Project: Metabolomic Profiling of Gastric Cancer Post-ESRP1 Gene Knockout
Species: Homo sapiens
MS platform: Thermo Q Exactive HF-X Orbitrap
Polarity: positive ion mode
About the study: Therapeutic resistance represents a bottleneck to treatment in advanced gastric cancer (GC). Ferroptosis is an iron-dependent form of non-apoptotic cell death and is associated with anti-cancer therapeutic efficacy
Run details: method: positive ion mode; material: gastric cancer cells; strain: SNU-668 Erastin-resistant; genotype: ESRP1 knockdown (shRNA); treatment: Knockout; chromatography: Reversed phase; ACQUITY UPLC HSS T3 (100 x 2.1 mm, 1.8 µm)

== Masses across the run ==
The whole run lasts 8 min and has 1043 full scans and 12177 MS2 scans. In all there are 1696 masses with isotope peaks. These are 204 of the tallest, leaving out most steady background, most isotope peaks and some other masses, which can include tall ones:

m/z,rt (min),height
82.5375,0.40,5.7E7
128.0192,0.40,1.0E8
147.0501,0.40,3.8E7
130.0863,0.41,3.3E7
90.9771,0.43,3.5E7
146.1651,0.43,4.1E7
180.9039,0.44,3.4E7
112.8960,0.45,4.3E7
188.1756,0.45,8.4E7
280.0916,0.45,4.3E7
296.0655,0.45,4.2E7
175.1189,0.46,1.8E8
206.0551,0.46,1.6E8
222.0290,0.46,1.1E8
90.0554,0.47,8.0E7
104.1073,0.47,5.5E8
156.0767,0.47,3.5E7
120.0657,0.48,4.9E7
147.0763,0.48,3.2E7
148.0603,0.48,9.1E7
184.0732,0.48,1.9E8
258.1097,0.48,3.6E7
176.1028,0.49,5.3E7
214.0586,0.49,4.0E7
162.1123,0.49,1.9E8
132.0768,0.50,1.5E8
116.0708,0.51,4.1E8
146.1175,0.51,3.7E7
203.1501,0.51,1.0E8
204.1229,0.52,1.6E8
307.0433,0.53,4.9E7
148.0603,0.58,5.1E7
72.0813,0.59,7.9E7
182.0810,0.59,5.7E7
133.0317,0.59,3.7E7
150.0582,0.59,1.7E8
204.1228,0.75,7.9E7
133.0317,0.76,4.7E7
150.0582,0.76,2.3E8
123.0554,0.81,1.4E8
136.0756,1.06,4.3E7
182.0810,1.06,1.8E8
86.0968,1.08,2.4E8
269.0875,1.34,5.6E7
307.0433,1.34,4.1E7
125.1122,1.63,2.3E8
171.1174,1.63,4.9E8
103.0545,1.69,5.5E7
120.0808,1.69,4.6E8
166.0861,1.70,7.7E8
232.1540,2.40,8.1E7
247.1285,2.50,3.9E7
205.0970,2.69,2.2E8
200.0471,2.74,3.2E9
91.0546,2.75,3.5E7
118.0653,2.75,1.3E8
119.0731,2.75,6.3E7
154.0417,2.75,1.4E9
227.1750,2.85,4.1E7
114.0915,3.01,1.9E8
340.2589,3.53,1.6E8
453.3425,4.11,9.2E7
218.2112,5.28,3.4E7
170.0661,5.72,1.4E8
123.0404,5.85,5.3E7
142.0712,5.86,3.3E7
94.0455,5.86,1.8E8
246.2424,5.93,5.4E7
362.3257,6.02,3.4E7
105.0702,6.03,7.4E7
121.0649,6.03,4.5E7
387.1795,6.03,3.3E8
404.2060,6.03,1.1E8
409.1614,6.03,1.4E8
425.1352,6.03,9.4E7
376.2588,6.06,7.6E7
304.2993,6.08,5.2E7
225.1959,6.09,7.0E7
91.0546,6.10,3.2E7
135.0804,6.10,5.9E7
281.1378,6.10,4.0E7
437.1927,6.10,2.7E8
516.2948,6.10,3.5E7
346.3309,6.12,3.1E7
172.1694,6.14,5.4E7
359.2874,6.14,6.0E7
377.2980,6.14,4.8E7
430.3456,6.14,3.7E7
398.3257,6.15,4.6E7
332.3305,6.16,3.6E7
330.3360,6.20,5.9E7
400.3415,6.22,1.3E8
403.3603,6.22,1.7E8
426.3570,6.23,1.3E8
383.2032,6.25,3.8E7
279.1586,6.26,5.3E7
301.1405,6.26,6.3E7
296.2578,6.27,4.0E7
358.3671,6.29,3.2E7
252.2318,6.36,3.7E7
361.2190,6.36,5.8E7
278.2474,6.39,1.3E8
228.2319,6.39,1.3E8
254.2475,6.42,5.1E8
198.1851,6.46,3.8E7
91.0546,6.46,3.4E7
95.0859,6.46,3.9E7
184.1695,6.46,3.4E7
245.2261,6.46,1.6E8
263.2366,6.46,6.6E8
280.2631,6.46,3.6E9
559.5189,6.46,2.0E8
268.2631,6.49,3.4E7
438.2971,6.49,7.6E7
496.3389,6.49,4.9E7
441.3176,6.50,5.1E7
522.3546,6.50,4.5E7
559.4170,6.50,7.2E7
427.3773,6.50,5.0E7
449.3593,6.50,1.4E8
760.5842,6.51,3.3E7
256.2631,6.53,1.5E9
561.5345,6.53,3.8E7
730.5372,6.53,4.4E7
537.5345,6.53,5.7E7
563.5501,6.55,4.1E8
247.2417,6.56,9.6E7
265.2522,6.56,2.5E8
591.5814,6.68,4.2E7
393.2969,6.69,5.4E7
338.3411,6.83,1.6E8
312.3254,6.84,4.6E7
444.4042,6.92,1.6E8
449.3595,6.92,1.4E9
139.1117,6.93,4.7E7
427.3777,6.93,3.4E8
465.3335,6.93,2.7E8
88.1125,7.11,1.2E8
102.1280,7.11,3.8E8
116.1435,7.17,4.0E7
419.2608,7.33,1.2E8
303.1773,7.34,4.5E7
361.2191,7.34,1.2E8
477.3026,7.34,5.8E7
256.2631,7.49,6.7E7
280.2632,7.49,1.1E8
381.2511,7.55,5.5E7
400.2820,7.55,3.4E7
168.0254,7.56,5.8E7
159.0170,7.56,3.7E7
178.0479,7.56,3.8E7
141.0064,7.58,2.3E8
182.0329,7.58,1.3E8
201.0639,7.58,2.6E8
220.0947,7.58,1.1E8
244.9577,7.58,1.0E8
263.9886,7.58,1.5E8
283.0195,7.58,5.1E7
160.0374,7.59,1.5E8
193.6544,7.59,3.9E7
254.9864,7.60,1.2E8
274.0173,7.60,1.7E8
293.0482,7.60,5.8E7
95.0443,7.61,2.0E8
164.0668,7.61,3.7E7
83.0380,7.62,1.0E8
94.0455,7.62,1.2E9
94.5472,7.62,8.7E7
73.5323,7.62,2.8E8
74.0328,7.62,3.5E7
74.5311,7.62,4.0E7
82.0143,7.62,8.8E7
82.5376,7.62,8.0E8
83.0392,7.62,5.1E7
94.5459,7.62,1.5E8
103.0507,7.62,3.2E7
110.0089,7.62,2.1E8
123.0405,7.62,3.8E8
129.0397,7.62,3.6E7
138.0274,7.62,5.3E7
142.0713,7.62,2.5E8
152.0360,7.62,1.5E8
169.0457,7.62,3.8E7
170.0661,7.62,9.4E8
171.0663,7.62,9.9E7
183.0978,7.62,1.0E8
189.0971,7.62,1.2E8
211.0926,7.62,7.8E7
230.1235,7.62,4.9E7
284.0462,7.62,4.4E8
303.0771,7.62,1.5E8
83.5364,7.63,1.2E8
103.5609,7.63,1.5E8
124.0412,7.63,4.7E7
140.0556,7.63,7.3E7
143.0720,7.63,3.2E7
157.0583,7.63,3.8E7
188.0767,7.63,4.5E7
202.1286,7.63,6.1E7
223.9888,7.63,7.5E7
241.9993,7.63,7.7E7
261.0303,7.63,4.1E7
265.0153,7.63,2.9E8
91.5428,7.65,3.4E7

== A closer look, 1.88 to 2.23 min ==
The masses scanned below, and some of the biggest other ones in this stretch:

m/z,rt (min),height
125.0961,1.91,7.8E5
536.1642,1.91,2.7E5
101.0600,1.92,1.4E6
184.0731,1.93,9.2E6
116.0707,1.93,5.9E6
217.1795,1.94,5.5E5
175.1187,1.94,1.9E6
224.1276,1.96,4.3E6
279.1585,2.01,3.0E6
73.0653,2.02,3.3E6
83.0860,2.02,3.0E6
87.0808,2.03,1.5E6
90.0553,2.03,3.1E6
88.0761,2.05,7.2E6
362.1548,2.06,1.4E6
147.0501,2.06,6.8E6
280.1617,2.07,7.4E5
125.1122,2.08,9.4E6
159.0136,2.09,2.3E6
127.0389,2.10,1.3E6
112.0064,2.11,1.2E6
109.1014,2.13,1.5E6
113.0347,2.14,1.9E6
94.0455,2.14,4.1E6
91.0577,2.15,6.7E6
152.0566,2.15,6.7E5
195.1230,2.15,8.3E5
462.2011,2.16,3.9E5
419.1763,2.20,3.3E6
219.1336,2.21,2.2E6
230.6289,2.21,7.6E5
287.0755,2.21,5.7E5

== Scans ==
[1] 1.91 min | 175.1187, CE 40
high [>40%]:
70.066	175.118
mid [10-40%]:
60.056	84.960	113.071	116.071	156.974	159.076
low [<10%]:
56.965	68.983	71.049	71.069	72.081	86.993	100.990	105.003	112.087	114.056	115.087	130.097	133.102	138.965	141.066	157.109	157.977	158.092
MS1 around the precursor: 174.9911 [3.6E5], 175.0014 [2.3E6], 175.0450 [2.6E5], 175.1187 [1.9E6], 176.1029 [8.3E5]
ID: Level 3: C6H14N4O2 | [M+H]+ | Arginine or isomer | N=C(N)NCCCC(N)C(=O)O. Class: Organic acids and derivatives / Carboxylic acids and derivatives.
Assigned peaks: 70.066 C4H8N+; 71.049 C4H7O+; 72.081 C4H10N+; 112.087 C5H10N3+ (CH5NO2 lost); 113.071 C5H9N2O+ (CH6N2O lost); 115.087 C5H11N2O+ (CH4N2O lost); 116.071 C5H10NO2+ (CH5N3 lost); 130.097 C5H12N3O+ (CH3NO lost); 157.109 C6H13N4O+ (H2O lost); 158.092 C6H12N3O2+ (NH3 lost); 175.118 C6H15N4O2+ (precursor)

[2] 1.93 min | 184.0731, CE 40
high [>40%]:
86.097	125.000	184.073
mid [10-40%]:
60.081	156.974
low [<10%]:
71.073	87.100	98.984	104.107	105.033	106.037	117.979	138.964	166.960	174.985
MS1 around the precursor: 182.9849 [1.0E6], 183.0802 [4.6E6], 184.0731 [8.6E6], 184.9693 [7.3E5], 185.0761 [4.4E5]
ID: Phosphocholine, C5H15NO4P, [M]+, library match (level 2). SMILES C[N+](C)(C)CCOP(=O)(O)O Stereochemistry is not determined. (Organic nitrogen compounds / Organonitrogen compounds).
Assigned peaks: 60.081 C3H10N+ protonated trimethylamine; 86.097 C5H12N+ (H3PO4 lost); 98.984 H4O4P+ (C5H11N lost); 104.107 C5H14NO+ choline; 125.000 C2H6O4P+ (C3H9N lost); 184.073 C5H15NO4P+ (precursor)

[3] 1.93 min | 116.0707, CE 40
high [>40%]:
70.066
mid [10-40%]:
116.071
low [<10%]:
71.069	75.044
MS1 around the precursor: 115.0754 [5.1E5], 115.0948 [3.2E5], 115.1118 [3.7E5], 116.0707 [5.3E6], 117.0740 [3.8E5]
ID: Ion formula C5H10NO2+; adduct and structure open. (p = 1.00). Likely class: Carboxylic acids and derivatives. May be an in-source fragment.
Assigned peaks: 70.066 C4H8N+ (CH2O2 lost); 116.071 C5H10NO2+ (precursor)

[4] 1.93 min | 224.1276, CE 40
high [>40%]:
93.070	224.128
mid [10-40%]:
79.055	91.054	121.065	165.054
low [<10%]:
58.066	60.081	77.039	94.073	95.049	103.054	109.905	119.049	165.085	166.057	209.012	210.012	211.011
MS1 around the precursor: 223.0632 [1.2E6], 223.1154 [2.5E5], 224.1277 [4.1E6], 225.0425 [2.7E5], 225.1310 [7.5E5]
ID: Ion formula C12H18NO3+; adduct and structure open. (p = 1.00).
Assigned peaks: 58.066 C3H8N+; 60.081 C3H10N+; 77.039 C6H5+; 79.055 C6H7+; 91.054 C7H7+; 93.070 C7H9+; 95.049 C6H7O+; 103.054 C8H7+; 119.049 C8H7O+; 121.065 C8H9O+; 165.054 C9H9O3+ (C3H9N lost); 224.128 C12H18NO3+ (precursor)
Ranked candidates for C12H18NO3 [M]+: tyrosine betaine, C[N+](C)(C)C(Cc1ccc(O)cc1)C(=O)O, p=0.10; C[N+](C)(C)CC(OC(=O)O)c1ccccc1 (in silico), p=0.05; not listed, p=0.85

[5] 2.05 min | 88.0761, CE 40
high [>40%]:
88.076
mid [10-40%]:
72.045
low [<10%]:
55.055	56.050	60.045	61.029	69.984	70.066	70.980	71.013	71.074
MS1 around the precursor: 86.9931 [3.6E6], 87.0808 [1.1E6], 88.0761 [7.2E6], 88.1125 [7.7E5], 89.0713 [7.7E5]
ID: Ion formula C4H10NO+; adduct and structure open. (p = 0.92).
Assigned peaks: 56.050 C3H6N+ (CH4O lost); 60.045 C2H6NO+ (C2H4 lost); 70.066 C4H8N+ (H2O lost); 72.045 C3H6NO+ (CH4 lost); 88.076 C4H10NO+ (precursor)
Ranked candidates for C4H9NO [M+H]+: Isobutyramide, CC(C)C(N)=O, p=0.34; Dimethylacetamide, CC(=O)N(C)C, p=0.17; Butyramide, CCCC(N)=O, p=0.13; 2-amino-2-methylcyclopropan-1-ol, CC1(N)CC1O, p=0.04; butanal oxime, CCCC=NO, p=0.04; not listed, p=0.28

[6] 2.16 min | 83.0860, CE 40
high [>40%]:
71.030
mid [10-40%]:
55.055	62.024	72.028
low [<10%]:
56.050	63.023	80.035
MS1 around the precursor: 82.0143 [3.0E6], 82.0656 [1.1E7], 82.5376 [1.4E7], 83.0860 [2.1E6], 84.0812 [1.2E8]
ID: By mass alone: 55.055 C4H7+. The spectrum may be mixed.

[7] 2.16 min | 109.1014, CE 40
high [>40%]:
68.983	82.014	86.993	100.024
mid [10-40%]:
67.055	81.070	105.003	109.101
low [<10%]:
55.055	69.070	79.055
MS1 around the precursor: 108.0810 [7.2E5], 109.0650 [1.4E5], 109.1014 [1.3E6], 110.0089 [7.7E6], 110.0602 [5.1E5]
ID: Best ion formula, uncertain: C8H13+. This spectrum alone may not be enough to confirm it. Some main peaks are unassigned, so the spectrum may be mixed.

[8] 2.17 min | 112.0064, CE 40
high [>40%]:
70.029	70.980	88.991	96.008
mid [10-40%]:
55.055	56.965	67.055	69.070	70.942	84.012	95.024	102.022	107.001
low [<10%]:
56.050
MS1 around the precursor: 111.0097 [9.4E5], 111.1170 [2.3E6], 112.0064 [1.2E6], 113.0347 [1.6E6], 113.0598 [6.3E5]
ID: Likely calcium adduct ion: CaC3H6NO+. (p = 0.65)

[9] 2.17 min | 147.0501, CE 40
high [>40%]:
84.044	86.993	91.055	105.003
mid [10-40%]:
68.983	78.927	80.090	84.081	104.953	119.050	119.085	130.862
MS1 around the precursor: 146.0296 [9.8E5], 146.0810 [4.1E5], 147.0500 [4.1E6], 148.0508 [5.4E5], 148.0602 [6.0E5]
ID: Mass differences fit C3H6 to 105.003.

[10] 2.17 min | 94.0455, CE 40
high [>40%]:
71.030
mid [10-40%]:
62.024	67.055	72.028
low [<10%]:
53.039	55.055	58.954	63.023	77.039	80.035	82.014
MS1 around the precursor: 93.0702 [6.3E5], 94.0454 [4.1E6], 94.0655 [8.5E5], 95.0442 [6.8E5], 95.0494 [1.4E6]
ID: Unassigned.

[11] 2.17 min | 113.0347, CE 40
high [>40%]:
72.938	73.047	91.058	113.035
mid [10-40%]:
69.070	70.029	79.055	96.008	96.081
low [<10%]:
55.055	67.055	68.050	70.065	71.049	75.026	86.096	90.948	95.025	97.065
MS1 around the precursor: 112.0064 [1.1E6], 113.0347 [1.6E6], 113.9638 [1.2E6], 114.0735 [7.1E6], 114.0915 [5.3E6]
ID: Ion formula C4H5N2O2+; adduct and structure open. Some main peaks are unassigned, so the spectrum may be mixed.

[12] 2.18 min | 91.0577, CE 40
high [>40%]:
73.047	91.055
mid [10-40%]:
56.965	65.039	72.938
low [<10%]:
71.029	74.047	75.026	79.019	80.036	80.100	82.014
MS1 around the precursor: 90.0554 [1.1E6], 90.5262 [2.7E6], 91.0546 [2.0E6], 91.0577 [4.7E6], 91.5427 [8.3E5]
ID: Likely siloxane background ion. (p = 0.95) The spectrum may be mixed.

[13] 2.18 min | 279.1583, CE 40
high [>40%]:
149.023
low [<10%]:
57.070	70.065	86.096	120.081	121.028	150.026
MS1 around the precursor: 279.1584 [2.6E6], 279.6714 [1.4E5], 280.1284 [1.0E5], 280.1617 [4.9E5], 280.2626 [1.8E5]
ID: Tentatively Dibutyl phthalate, CCCCOC(=O)c1ccccc1C(=O)OCCCC or a related isomer (C16H22O4, [M+H]+). (p = 0.68). Likely class: Benzene and substituted derivatives.
Assigned peaks: 57.070 C4H9+; 149.023 C8H5O3+

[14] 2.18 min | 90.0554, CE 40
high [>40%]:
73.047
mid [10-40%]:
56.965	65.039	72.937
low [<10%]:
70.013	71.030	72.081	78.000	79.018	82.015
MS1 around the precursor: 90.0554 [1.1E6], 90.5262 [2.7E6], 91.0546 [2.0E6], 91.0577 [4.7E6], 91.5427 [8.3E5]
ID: Likely siloxane background ion. (p = 0.95) The spectrum may be mixed.

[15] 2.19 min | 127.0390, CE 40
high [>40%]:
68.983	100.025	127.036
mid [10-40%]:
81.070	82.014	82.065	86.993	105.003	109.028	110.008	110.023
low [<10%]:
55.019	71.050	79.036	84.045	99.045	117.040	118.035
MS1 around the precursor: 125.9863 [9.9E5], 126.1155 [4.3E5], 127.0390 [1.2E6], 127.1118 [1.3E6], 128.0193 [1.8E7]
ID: Likely magnesium adduct ion: MgC8H7+. (p = 0.51) The spectrum may be mixed.

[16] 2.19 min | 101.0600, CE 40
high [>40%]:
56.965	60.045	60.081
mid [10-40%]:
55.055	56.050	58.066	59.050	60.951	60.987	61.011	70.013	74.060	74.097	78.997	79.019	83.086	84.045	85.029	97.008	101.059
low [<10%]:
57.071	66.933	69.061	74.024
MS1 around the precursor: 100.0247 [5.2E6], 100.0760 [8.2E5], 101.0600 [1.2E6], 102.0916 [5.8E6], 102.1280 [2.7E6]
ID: Best ion formula, uncertain: C5H9O2+. This spectrum alone may not be enough to confirm it. Some main peaks are unassigned, so the spectrum may be mixed. The spectrum may be mixed.

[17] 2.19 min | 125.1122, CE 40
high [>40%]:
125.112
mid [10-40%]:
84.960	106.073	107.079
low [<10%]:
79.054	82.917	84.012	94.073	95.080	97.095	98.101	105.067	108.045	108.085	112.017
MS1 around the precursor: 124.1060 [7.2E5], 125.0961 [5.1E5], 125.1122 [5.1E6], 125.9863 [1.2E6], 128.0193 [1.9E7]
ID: Mass differences fit HCN to 98.101.

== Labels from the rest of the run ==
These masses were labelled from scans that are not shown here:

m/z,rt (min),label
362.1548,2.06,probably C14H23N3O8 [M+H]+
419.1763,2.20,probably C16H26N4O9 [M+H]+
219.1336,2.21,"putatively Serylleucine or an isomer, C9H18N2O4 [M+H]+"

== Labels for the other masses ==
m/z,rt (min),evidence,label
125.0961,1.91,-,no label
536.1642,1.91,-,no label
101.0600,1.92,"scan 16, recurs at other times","tentatively C5H9O2+ (the spectrum may be mixed) (perhaps background, or a peak's tail)"
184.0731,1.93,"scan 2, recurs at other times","putatively Phosphocholine, C5H15NO4P [M]+ (perhaps background, or a peak's tail)"
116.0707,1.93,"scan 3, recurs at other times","C5H10NO2+ (perhaps background, or a peak's tail)"
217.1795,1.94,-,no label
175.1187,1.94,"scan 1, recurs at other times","tentatively Arginine or an isomer, C6H14N4O2 [M+H]+ (perhaps background, or a peak's tail)"
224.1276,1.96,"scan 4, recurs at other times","C12H18NO3+ (perhaps background, or a peak's tail)"
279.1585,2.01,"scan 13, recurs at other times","tentatively Dibutyl phthalate or an isomer, C16H22O4 [M+H]+, usually a lab contaminant (perhaps background, or a peak's tail)"
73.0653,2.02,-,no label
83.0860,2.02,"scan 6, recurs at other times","no label (perhaps background, or a peak's tail)"
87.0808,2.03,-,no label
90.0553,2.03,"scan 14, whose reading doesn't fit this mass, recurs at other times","no label (perhaps background, or a peak's tail)"
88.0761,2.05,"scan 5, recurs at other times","C4H10NO+ (perhaps background, or a peak's tail)"
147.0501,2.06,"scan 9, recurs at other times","no label (perhaps background, or a peak's tail)"
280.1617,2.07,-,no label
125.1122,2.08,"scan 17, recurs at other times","no label (perhaps background, or a peak's tail)"
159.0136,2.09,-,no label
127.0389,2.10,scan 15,probably a magnesium adduct ion
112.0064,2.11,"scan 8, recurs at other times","probably a calcium adduct ion (perhaps background, or a peak's tail)"
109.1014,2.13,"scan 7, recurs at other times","tentatively C8H13+ (the spectrum may be mixed) (perhaps background, or a peak's tail)"
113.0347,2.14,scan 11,probably C4H5N2O2+ (the spectrum may be mixed)
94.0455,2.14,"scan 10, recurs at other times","no label (perhaps background, or a peak's tail)"
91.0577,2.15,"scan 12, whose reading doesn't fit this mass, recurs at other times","no label (perhaps background, or a peak's tail)"
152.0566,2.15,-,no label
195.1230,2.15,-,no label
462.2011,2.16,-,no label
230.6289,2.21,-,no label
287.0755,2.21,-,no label